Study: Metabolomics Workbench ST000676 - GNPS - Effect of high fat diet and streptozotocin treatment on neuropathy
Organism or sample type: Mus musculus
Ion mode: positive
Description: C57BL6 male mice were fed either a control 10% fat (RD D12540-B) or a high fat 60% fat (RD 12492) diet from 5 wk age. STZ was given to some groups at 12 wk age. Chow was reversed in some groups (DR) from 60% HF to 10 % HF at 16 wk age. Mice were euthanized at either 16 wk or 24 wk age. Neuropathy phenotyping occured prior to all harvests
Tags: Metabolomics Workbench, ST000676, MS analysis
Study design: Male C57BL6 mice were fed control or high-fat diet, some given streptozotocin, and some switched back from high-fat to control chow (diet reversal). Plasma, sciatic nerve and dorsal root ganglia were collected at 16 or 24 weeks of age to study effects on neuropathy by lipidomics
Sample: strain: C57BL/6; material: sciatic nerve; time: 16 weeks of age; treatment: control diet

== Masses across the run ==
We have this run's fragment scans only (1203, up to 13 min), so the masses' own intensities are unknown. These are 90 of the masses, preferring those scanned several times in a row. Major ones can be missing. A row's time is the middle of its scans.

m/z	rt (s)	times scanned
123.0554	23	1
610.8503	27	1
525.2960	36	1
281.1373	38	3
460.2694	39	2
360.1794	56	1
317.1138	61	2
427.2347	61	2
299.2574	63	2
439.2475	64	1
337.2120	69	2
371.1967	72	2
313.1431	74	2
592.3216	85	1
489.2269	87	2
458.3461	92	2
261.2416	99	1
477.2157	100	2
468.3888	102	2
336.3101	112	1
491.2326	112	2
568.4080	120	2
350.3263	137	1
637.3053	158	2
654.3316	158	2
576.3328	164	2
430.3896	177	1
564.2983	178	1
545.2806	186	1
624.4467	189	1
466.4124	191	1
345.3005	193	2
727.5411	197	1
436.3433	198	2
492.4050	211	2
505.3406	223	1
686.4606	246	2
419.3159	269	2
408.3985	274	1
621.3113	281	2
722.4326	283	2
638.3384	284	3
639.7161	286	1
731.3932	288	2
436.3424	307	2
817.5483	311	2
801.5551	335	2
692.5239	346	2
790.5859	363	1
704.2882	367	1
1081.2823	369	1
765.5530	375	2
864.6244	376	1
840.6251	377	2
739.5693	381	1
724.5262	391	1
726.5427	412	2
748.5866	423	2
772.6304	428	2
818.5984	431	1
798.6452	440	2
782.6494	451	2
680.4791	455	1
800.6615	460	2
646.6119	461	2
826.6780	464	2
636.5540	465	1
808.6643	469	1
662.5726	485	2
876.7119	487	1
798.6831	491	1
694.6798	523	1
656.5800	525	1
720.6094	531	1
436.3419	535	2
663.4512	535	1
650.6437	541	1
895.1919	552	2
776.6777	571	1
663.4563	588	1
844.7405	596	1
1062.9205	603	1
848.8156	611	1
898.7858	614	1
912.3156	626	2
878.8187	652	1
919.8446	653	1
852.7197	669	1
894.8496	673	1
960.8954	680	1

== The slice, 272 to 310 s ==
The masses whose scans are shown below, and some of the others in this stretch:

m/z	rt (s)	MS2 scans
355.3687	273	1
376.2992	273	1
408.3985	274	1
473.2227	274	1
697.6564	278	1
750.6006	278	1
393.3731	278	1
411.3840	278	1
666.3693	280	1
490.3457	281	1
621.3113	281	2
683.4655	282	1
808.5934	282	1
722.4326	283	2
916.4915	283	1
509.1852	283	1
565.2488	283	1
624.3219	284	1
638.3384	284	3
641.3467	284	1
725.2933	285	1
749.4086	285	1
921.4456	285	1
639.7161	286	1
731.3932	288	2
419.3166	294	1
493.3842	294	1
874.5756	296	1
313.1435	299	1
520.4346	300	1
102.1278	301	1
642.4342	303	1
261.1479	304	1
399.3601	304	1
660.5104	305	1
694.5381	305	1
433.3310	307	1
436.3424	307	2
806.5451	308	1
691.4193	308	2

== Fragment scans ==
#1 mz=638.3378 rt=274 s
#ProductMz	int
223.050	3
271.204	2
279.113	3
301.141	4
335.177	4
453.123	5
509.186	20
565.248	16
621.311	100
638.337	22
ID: Best ion formula, uncertain: C33H54NO7P2+. (p = 0.59).
Structure candidates for C33H50O7P2 [M+NH4]+, most likely first:
- 0.39 CC(C)(C)c1ccc(OP2OCC3(CO2)COP(=O)(Oc2ccc(C(C)(C)C)cc2C(C)(C)C)OC3)c(C(C)(C)C)c1
- 0.61 not listed
Annotated peaks:
- 638.337 = C33H54NO7P2+ (precursor)
- 621.311 = C33H51O7P2+ (loss of NH3)
- 565.248 = C29H43O7P2+ (loss of C4H11N)
- 509.186 = C25H35O7P2+ (loss of C8H19N)
- 453.123 = C21H27O7P2+ (loss of C12H27N)

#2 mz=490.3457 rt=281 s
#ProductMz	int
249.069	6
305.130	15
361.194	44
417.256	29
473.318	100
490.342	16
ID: Best ion formula, uncertain: C29H49NO3P+. (p = 0.64).
Annotated peaks:
- 490.342 = C29H49NO3P+ (precursor)
- 473.318 = C29H46O3P+ (loss of NH3)
- 417.256 = C25H38O3P+ (loss of C4H11N)
- 361.194 = C21H30O3P+ (loss of C8H19N)
- 305.130 = C17H22O3P+ (loss of C12H27N)

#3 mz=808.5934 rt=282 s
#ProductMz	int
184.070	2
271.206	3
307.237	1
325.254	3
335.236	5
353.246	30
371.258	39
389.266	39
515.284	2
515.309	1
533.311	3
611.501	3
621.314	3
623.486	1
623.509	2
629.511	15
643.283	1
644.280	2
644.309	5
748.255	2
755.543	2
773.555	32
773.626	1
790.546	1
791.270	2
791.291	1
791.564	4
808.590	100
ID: Best ion formula, uncertain: C46H82NO10+. (p = 0.80).
Annotated peaks:
- 808.590 = C46H82NO10+ (precursor)
- 791.564 = C46H79O10+ (loss of NH3)
- 773.555 = C46H77O9+ (loss of H2O + NH3)
- 755.543 = C46H75O8+ (loss of 2 H2O + NH3)
- 629.511 = C40H69O5+ (loss of C6H13NO5)
- 623.509 = C34H71O9+ (loss of C12H11NO)
- 611.501 = C40H67O4+ (loss of C6H15NO6)
- 515.284 = C26H43O10+
- 389.266 = C24H37O4+
- 371.258 = C24H35O3+
- 353.246 = C24H33O2+
- 335.236 = C24H31O+
- 271.206 = C19H27O+

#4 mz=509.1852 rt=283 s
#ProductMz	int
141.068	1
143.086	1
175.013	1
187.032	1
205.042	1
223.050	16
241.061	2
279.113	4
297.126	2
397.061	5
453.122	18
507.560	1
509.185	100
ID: Likely metal adduct ion. (p = 0.66)

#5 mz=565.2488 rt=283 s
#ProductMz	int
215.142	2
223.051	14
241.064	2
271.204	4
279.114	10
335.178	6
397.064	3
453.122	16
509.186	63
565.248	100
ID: Best ion formula, uncertain: C29H43O7P2+. (p = 0.58).
Annotated peaks:
- 565.248 = C29H43O7P2+ (precursor)
- 509.186 = C25H35O7P2+ (loss of C4H8)
- 453.122 = C21H27O7P2+ (loss of C8H16)
- 279.114 = C15H20O3P+
- 271.204 = C19H27O+
- 223.051 = C11H12O3P+

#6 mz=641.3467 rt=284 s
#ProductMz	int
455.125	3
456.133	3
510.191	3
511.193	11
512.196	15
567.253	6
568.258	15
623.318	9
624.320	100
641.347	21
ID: Losses from the precursor: NH3 to 624.320. Tentative formulas, best first: C36H48F3N4OS+ 0.74. Assuming C36H48F3N4OS+: assigned ions: 624.320 C36H45F3N3OS+, 568.258 C32H37F3N3OS+, 512.196 C28H29F3N3OS+. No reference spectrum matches.

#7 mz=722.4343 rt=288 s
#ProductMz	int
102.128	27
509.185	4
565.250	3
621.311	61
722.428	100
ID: Low-mass fragments fit 102.128 C6H16N+. Tentative formulas, best first: C35H64NO14+ 0.20. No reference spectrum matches.

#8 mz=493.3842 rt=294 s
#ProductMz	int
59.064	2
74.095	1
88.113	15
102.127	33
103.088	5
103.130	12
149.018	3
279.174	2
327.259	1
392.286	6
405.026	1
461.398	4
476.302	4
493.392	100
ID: Low-mass fragments fit 102.127 C6H16N+, 88.113 C5H14N+. No confident formula. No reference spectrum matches.

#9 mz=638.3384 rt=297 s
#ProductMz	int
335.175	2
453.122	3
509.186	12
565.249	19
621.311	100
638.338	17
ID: Best ion formula, uncertain: C33H54NO7P2+. (p = 0.59).
Structure candidates for C33H50O7P2 [M+NH4]+, most likely first:
- 0.39 CC(C)(C)c1ccc(OP2OCC3(CO2)COP(=O)(Oc2ccc(C(C)(C)C)cc2C(C)(C)C)OC3)c(C(C)(C)C)c1
- 0.61 not listed
Annotated peaks:
- 638.338 = C33H54NO7P2+ (precursor)
- 621.311 = C33H51O7P2+ (loss of NH3)
- 565.249 = C29H43O7P2+ (loss of C4H11N)
- 509.186 = C25H35O7P2+ (loss of C8H19N)

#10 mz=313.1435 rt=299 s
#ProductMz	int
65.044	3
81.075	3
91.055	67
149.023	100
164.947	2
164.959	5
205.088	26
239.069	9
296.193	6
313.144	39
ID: [M+H]+ of C19H20O4; probably Benzyl butyl phthalate, CCCCOC(=O)c1ccccc1C(=O)OCc1ccccc1 or a near isomer. (p = 0.72). Class: Benzene and substituted derivatives.
Annotated peaks:
- 313.144 = C19H21O4+ (precursor)
- 239.069 = C15H11O3+ (loss of C4H10O)
- 149.023 = C8H5O3+ (loss of C11H16O)
- 91.055 = C7H7+

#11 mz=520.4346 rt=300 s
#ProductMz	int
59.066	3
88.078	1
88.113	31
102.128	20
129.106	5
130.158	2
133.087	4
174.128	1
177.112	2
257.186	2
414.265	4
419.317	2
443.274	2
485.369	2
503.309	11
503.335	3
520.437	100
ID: Low-mass fragments fit 102.128 C6H16N+, 88.113 C5H14N+. No confident formula. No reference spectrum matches.

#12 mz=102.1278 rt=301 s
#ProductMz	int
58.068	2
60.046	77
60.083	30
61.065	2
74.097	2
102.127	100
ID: Best ion formula, uncertain: C6H16N+.

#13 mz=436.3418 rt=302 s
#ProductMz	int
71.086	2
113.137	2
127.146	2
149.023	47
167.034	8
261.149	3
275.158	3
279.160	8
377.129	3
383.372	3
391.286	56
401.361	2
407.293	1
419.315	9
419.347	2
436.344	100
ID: The ion is C26H46NO4+. This scan alone may not settle the call. (p = 0.93).
Structure candidates for C26H42O4 [M+NH4]+, most likely first:
- 0.26 Diisononyl phthalate, CC(C)CCCCCCOC(=O)c1ccccc1C(=O)OCCCCCCC(C)C
- 0.06 Dinonyl phthalate, CCCCCCCCCOC(=O)c1ccccc1C(=O)OCCCCCCCCC
- 0.05 Octyl decyl phthalate, CCCCCCCCCCOC(=O)c1ccccc1C(=O)OCCCCCCCC
- 0.03 2-(11-methylheptadecoxycarbonyl)benzoic acid, CCCCCCC(C)CCCCCCCCCCOC(=O)c1ccccc1C(=O)O
- 0.60 not listed
Annotated peaks:
- 436.344 = C26H46NO4+ (precursor)
- 419.315 = C26H43O4+ (loss of NH3)
- 279.160 = C16H23O4+ (loss of C10H23N)
- 167.034 = C8H7O4+
- 149.023 = C8H5O3+

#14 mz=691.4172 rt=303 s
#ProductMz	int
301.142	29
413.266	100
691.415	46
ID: Best ion formula, uncertain: C40H60NaO8+. (p = 0.59).
Annotated peaks:
- 691.415 = C40H60NaO8+ (precursor)
- 413.266 = C24H38NaO4+

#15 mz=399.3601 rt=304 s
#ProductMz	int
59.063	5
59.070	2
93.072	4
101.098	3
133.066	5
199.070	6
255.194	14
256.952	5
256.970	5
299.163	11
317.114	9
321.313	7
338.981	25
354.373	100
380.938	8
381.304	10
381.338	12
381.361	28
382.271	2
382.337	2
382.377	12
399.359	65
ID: Best ion formula, uncertain: C28H47O+. This scan alone may not settle the call.

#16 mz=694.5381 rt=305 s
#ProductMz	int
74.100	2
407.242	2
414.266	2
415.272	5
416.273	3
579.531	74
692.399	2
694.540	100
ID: The ion is C37H77NO8P+. This scan alone may not settle the call.

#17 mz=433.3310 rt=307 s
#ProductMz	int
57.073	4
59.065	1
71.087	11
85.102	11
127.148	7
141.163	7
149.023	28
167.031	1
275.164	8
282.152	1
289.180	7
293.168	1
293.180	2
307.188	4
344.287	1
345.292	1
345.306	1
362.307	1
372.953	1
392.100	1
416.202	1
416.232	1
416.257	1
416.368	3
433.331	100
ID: C27H45O4+; most likely C27H44O4 as [M+H]+. No structure assigned. (p = 0.92). Class: Benzene and substituted derivatives. This scan alone may not settle the call.
Structure candidates for C27H44O4 [M+H]+, most likely first:
- 0.13 2-O-decyl 1-O-nonyl benzene-1,2-dicarboxylate, CCCCCCCCCCOC(=O)c1ccccc1C(=O)OCCCCCCCCC
- 0.87 not listed
Annotated peaks:
- 433.331 = C27H45O4+ (precursor)
- 289.180 = C18H25O3+ (loss of C9H20O)
- 275.164 = C17H23O3+ (loss of C10H22O)
- 149.023 = C8H5O3+
- 141.163 = C10H21+
- 127.148 = C9H19+

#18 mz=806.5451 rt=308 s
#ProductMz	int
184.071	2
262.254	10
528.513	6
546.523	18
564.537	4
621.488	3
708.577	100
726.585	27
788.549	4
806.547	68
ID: A weak lead: SHexCer 36:2;O2, C42H79NO11S, [M+H]+. (p = 0.53).
Annotated peaks:
- 806.547 = C42H80NO11S+ (precursor)
- 726.585 = C42H80NO8+ (loss of SO3)
- 708.577 = C42H78NO7+ (loss of H2O4S)
- 546.523 = C36H68NO2+
- 528.513 = C36H66NO+
- 262.254 = C18H32N+

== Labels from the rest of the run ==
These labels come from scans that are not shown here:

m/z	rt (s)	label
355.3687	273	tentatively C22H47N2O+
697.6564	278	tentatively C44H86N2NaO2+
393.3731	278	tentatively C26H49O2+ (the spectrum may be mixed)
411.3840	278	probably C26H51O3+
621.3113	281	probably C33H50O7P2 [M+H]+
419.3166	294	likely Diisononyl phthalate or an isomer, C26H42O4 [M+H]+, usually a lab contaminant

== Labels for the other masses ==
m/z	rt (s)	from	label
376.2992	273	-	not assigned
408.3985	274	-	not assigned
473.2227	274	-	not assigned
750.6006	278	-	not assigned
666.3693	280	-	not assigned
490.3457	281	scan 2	tentatively C29H49NO3P+
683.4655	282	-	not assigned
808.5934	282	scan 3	tentatively C46H82NO10+
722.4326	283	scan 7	not assigned
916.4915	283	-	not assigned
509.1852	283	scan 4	probably a metal adduct ion
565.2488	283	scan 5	tentatively C29H43O7P2+
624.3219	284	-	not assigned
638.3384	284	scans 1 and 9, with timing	probably [M+NH4]+ of the molecule that gives 621.3113 (C33H50O7P2)
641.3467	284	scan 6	not assigned
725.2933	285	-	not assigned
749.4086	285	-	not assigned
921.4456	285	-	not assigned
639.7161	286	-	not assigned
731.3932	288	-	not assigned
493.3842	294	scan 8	not assigned
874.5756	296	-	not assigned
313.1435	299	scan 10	likely Benzyl butyl phthalate or an isomer, C19H20O4 [M+H]+, usually a lab contaminant
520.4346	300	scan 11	not assigned
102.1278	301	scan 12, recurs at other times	tentatively C6H16N+ (perhaps background, or a peak's tail)
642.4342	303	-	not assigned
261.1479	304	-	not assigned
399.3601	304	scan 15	tentatively C28H47O+
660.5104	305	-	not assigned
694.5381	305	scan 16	probably C37H77NO8P+
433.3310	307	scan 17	probably C27H44O4 [M+H]+
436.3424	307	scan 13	probably C26H46NO4+
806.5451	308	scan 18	tentatively SHexCer 36:2;O2, C42H79NO11S [M+H]+
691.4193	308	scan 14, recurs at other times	tentatively C40H60NaO8+ (perhaps background, or a peak's tail)

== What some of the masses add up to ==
- At 281 s, 2 masses probably come from one molecule, C33H50O7P2: 621.3113 [M+H]+ and 638.3384 [M+NH4]+.